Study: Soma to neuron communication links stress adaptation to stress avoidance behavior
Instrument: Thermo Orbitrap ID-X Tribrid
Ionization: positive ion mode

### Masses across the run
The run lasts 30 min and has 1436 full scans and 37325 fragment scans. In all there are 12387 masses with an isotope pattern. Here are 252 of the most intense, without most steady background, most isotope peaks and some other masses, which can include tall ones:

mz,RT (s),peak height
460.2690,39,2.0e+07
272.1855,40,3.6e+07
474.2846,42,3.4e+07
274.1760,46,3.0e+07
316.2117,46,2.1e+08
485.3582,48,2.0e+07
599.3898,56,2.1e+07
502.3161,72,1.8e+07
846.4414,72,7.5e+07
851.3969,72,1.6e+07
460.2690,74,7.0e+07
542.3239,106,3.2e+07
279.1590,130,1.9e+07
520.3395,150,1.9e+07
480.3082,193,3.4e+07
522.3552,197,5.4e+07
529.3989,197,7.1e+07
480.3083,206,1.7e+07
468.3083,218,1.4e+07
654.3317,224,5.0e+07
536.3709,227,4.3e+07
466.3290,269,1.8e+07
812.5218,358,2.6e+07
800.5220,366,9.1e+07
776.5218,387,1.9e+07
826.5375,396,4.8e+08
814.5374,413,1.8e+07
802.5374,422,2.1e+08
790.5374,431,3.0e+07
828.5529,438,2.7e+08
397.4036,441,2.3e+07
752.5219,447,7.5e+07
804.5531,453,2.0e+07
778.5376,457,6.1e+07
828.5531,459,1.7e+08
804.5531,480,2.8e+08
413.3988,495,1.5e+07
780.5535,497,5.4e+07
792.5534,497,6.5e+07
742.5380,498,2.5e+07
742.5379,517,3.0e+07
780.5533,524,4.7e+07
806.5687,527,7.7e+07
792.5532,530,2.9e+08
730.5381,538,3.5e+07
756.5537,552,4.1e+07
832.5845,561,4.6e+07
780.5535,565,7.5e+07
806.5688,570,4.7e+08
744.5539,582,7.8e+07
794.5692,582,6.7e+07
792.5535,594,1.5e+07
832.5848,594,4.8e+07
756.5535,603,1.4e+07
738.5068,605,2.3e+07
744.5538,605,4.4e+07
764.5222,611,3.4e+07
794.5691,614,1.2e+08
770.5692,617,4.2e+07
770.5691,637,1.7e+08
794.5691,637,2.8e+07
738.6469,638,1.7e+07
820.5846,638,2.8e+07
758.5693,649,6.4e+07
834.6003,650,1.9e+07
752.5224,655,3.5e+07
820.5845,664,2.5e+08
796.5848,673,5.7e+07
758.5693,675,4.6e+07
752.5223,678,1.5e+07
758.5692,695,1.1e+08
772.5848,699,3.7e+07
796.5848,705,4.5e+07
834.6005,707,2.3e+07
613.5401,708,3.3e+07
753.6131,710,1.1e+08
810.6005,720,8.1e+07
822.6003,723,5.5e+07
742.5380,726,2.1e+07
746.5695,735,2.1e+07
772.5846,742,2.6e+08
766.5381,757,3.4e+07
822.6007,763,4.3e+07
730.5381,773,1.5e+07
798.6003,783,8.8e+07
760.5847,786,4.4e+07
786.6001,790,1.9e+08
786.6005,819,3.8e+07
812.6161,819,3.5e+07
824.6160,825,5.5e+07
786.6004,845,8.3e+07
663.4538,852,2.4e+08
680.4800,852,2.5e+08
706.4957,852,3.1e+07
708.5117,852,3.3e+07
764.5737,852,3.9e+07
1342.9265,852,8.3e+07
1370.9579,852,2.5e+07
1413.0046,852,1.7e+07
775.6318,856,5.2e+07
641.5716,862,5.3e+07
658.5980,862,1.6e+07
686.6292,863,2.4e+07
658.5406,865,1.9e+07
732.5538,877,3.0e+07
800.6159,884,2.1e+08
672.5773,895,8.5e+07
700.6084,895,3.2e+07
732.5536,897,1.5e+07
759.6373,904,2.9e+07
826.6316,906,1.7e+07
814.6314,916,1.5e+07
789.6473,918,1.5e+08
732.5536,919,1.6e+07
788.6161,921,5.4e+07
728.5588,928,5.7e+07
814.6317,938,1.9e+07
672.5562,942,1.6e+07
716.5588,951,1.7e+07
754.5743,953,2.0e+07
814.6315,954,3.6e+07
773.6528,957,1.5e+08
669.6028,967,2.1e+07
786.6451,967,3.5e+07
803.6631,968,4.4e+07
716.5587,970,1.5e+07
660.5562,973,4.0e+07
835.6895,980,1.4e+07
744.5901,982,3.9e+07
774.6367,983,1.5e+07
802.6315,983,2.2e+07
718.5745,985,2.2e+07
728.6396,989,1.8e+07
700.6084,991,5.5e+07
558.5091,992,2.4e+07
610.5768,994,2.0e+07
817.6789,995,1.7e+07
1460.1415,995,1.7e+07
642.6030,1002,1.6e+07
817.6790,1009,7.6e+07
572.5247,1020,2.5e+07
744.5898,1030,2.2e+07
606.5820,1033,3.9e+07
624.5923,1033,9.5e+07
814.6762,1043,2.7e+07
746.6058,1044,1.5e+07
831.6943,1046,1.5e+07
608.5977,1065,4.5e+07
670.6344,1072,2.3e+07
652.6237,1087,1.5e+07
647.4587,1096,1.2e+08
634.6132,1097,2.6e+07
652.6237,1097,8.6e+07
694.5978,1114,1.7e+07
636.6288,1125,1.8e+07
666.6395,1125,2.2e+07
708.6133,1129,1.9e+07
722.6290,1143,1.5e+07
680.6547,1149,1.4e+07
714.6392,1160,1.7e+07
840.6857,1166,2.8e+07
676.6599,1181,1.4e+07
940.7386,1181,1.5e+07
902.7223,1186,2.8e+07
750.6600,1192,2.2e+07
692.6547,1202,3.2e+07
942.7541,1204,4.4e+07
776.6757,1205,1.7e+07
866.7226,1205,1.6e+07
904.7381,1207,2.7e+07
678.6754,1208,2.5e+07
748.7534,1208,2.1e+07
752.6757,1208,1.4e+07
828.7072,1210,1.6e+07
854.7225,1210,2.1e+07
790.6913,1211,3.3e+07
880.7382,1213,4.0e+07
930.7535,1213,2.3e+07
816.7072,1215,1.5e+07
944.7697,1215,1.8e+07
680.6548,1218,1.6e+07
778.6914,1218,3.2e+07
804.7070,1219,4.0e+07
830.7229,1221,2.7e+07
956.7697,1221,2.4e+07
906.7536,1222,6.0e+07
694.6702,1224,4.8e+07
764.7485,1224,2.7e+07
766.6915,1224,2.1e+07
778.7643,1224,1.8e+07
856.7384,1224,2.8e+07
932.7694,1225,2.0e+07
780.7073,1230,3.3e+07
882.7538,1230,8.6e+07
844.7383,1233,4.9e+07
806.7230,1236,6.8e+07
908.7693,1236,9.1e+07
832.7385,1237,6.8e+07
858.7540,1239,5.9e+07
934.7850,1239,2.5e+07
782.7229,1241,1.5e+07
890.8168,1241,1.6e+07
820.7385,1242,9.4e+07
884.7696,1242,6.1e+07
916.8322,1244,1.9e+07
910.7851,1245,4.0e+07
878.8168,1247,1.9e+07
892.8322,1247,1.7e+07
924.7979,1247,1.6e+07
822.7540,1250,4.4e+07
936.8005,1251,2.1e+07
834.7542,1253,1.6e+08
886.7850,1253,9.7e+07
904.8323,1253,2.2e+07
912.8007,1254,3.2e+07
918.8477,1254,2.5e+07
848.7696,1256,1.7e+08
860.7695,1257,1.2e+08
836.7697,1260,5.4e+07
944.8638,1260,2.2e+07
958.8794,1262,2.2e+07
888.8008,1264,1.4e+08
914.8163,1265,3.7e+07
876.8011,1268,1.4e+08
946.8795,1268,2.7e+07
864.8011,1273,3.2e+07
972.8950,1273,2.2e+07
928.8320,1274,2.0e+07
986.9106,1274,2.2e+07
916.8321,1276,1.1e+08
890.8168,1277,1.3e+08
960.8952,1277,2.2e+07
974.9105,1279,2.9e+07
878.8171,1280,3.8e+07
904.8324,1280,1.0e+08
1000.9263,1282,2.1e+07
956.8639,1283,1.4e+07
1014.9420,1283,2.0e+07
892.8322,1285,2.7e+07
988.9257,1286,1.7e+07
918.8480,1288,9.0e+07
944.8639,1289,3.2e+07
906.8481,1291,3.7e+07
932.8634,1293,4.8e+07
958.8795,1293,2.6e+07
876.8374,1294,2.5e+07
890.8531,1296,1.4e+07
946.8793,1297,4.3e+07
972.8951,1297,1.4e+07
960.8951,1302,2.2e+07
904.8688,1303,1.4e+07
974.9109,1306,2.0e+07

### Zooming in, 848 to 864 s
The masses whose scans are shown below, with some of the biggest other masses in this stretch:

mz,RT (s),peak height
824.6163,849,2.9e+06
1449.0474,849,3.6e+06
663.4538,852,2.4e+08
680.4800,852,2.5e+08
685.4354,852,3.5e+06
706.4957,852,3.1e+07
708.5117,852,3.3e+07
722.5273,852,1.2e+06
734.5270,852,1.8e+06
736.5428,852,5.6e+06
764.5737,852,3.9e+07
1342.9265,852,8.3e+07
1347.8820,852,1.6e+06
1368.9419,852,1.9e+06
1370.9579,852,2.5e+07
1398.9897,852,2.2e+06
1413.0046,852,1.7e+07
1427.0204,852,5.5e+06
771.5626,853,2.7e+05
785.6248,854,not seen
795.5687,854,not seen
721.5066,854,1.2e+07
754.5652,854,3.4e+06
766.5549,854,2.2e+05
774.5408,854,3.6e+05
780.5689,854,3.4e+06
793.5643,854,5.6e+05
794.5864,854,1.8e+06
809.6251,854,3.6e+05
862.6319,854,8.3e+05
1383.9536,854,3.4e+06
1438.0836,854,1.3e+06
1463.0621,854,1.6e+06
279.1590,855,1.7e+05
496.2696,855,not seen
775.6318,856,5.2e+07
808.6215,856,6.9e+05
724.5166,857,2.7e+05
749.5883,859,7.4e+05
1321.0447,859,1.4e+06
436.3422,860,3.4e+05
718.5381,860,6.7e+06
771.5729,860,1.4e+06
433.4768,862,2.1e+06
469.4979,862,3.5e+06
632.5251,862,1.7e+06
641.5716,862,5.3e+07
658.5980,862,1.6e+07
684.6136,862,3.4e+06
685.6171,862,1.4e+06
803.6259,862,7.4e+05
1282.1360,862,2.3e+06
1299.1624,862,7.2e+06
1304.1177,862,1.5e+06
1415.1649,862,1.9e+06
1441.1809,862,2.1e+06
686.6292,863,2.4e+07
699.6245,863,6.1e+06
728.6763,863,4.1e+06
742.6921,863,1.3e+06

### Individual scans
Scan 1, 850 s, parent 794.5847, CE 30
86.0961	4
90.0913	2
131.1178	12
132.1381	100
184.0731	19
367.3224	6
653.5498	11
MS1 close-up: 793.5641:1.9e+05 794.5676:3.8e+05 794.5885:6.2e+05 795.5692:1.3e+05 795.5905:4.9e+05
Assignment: By mass alone: 132.1381 C7H18NO+, 131.1178 C6H15N2O+.

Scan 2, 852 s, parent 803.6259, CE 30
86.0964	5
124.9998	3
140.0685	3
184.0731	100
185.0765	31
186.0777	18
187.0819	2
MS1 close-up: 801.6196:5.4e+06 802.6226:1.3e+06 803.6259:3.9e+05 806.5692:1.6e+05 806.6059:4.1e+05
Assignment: A weak lead: PC 36:2, C44H84NO8P, [M+NH4]+. This ion alone may not settle the call.
Peak assignments: 86.0964: C5H12N+; 184.0731: C5H15NO4P+

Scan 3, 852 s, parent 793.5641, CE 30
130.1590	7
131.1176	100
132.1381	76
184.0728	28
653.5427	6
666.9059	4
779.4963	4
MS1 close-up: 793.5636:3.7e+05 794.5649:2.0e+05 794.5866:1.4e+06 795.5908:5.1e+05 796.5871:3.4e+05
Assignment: By mass alone: 132.1381 C7H18NO+, 131.1176 C6H15N2O+, 130.1590 C8H20N+.

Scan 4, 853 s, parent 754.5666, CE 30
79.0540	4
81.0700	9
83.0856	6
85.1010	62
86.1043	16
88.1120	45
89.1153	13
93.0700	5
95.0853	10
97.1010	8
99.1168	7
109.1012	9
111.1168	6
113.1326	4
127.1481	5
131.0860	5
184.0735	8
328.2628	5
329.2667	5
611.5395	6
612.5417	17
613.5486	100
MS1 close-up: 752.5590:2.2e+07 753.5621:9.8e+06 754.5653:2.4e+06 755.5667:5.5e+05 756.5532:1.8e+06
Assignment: By mass alone: 111.1168 C8H15+, 109.1012 C8H13+, 99.1168 C7H15+, 97.1010 C7H13+, 95.0853 C7H11+, 93.0700 C7H9+, 88.1120 C5H14N+, 85.1010 C6H13+, 83.0856 C6H11+, 81.0700 C6H9+.

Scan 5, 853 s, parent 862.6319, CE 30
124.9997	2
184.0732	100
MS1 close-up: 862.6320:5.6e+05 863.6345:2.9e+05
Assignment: Likely formula C50H88NO8P ([M+H]+, ion C50H89NO8P+). Likely class: Glycerophospholipids.
Peak assignments: 184.0732: C5H15NO4P+

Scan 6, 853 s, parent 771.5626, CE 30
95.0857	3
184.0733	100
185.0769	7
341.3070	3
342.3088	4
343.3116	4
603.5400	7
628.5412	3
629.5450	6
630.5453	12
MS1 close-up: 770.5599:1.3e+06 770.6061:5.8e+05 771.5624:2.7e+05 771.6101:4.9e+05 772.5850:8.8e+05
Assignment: Ion formula probably C42H80N2O8P+. The spectrum may be mixed.
Peak assignments: 184.0733: C5H15NO4P+; 630.5453: C40H72NO4+ (loss of C2H8NO4P)

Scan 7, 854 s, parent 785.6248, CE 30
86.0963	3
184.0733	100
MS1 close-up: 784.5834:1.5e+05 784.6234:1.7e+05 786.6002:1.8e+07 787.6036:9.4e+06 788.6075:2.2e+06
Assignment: Ion formula probably C45H87NO7P+.

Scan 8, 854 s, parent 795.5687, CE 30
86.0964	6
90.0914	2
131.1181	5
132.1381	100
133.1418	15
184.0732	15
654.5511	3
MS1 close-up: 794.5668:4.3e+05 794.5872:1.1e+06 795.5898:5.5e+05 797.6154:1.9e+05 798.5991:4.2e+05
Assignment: By mass alone: 132.1381 C7H18NO+, 131.1181 C6H15N2O+, 86.0964 C5H12N+.

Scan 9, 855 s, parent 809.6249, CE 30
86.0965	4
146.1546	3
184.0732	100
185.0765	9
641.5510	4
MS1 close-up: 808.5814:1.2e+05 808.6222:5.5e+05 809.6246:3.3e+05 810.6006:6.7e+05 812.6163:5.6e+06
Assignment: Ion formula probably C47H87NO7P+.

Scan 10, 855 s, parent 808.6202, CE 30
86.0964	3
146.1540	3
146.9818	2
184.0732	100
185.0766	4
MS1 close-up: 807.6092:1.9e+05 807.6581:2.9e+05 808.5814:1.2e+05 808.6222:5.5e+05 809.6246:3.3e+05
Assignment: Ion formula probably C47H87NO7P+.
Peak assignments: 184.0732: C5H15NO4P+

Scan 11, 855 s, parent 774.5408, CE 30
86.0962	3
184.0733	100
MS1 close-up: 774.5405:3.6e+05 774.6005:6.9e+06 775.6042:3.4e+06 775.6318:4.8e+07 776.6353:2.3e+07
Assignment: Ion formula probably C43H78NNaO7P+. This ion alone may not settle the call. The spectrum may be mixed.

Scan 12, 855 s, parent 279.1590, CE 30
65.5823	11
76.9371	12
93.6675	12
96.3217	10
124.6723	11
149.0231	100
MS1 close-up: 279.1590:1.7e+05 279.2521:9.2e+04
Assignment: Likely formula C16H22O4 ([M+H]+, ion C16H23O4+). A better scan would help confirm this.
Peak assignments: 149.0231: C8H5O3+ (loss of C8H18O)
Structure candidates for C16H22O4 [M+H]+, most likely first: Dibutyl phthalate, CCCCOC(=O)c1ccccc1C(=O)OCCCC, p=0.29; Diisobutyl phthalate, CC(C)COC(=O)c1ccccc1C(=O)OCC(C)C, p=0.09; Octyl hydrogen phthalate, CCCCCCCCOC(=O)c1ccccc1C(=O)O, p=0.06; other, p=0.56

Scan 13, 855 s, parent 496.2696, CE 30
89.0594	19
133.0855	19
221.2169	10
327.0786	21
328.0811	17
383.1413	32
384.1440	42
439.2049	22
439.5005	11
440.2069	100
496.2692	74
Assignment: Precursor loses C4H8 to 440.2069. By mass alone: 133.0855 C6H13O3+, 89.0594 C4H9O2+. Possible markers: 133.0855 (polyethylene glycol unit), 89.0594 (polyethylene glycol unit).

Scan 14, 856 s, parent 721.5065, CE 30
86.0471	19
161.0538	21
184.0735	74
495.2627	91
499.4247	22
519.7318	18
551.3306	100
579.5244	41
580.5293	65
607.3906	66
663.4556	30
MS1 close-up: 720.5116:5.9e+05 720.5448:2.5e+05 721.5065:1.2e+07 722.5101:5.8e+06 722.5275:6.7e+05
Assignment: Ion formula probably C44H70N2O4P+. This ion alone may not settle the call.

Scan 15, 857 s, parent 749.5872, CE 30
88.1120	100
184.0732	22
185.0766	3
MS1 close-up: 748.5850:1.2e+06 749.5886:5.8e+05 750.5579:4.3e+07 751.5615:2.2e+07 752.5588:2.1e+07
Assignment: Probably PC 33:0, C41H82NO8P, as [M+H]+. The selected precursor is its M+1 isotope peak.

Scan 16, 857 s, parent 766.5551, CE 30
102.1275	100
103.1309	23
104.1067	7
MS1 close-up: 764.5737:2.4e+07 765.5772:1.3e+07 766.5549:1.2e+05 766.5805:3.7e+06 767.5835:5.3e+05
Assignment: By mass alone: 104.1067 C5H14NO+, 102.1275 C6H16N+. The spectrum may be mixed.

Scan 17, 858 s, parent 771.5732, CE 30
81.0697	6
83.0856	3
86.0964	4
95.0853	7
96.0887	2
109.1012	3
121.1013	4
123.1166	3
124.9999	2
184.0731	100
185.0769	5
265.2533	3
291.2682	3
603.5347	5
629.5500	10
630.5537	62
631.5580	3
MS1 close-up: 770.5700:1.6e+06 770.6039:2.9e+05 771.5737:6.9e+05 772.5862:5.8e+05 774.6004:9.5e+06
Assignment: Ion formula C43H81NO8P+; adduct and structure open. Likely class: Glycerophospholipids. The selected precursor is its M+1 isotope peak.

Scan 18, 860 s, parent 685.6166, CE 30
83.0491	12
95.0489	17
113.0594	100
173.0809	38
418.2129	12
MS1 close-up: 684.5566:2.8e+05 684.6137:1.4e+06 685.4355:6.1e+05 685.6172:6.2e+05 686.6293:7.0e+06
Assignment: Ion formula probably C41H82NO6+. The selected precursor is its M+1 isotope peak. The spectrum may be mixed.

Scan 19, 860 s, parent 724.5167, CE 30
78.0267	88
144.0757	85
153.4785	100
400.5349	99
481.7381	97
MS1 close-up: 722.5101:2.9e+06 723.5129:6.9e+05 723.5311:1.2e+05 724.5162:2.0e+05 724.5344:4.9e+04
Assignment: Ion formula probably C35H75NNaO12+. This ion alone may not settle the call. Some main peaks are unassigned, so the spectrum may be mixed.

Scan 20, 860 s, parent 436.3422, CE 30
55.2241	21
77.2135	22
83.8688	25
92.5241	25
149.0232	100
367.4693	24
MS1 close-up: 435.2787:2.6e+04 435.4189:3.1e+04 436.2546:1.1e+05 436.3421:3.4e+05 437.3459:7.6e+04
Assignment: Ion formula C26H46NO4+; adduct and structure open. A better scan would help confirm this. Some main peaks are unassigned, so the spectrum may be mixed.

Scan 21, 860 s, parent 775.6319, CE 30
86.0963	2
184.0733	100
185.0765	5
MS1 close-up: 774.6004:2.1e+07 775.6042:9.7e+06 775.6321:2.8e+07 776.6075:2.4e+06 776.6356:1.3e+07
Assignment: Probably SM 38:1;O3, C43H88N2O7P, as [M]+.
Peak assignments: 184.0733: C5H15NO4P+

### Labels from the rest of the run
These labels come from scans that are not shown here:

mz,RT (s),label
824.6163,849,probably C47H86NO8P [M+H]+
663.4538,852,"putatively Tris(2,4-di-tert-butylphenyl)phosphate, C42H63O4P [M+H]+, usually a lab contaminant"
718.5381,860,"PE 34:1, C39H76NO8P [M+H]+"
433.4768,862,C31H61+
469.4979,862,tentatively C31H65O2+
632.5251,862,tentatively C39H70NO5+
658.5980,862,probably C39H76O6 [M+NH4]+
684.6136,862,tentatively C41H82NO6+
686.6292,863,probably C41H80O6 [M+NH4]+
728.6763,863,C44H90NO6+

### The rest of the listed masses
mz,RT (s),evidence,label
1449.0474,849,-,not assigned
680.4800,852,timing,"probably [M+NH4]+ of the molecule that gives 663.4538 (putatively Tris(2,4-di-tert-butylphenyl)phosphate), usually a lab contaminant"
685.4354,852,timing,"probably [M+Na]+ of the molecule that gives 663.4538 (putatively Tris(2,4-di-tert-butylphenyl)phosphate), usually a lab contaminant"
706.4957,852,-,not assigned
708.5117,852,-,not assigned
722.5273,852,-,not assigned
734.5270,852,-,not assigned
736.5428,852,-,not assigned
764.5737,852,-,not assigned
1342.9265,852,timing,"probably [2M+NH4]+ of the molecule that gives 663.4538 (putatively Tris(2,4-di-tert-butylphenyl)phosphate), usually a lab contaminant"
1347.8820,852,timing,"probably [2M+Na]+ of the molecule that gives 663.4538 (putatively Tris(2,4-di-tert-butylphenyl)phosphate), usually a lab contaminant"
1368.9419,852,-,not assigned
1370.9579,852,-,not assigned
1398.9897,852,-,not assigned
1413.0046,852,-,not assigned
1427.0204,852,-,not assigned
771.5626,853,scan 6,tentatively C42H80N2O8P+ (the spectrum may be mixed)
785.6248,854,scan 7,"perhaps an isotope peak of C45H87NO7P+ (not in the survey scan, so doubtful)"
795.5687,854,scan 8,not assigned
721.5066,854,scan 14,tentatively C44H70N2O4P+
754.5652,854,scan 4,not assigned
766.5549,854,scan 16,not assigned
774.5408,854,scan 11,tentatively C43H78NNaO7P+ (the spectrum may be mixed)
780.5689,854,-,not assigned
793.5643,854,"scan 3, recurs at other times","not assigned (perhaps background, or a peak's tail)"
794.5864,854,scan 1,not assigned
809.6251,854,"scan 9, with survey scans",probably an isotope peak of 808.6215
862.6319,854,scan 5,probably C50H88NO8P [M+H]+
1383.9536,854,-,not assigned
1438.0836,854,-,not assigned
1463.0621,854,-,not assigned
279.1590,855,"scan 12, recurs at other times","probably C16H22O4 [M+H]+ (perhaps background, or a peak's tail)"
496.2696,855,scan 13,not assigned
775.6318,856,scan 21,"likely SM 38:1;O3, C43H88N2O7P [M]+"
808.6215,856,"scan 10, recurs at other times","tentatively C47H87NO7P+ (perhaps background, or a peak's tail)"
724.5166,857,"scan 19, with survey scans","probably an isotope peak of 721.5066, and not the ion that its scan alone suggests"
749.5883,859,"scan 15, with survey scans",probably an isotope peak of 748.5848
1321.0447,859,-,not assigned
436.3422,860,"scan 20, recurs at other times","probably C26H46NO4+ (the spectrum may be mixed) (perhaps background, or a peak's tail)"
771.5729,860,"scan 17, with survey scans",probably an isotope peak of 770.5696
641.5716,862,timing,probably [M+H]+ of the molecule that gives 658.5980 (C39H76O6)
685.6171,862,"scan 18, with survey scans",probably an isotope peak of 684.6136
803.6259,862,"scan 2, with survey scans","probably an isotope peak of 800.6161, and not the ion that its scan alone suggests"
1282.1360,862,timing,probably [2M+H]+ of the molecule that gives 658.5980 (C39H76O6)
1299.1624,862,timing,probably [2M+NH4]+ of the molecule that gives 658.5980 (C39H76O6)
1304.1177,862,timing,probably [2M+Na]+ of the molecule that gives 658.5980 (C39H76O6)
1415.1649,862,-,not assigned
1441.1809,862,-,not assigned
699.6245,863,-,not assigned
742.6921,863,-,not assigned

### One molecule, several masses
- At 852 s, 5 masses probably come from one molecule, putatively Tris(2,4-di-tert-butylphenyl)phosphate (C42H63O4P), usually a lab contaminant: 663.4538 [M+H]+, 685.4354 [M+Na]+, 680.4800 [M+NH4]+, 1347.8820 [2M+Na]+ and 1342.9265 [2M+NH4]+.
- At 862 s, 5 masses probably come from one molecule, C39H76O6: 658.5980 [M+NH4]+, 641.5716 [M+H]+, 1282.1360 [2M+H]+, 1304.1177 [2M+Na]+ and 1299.1624 [2M+NH4]+.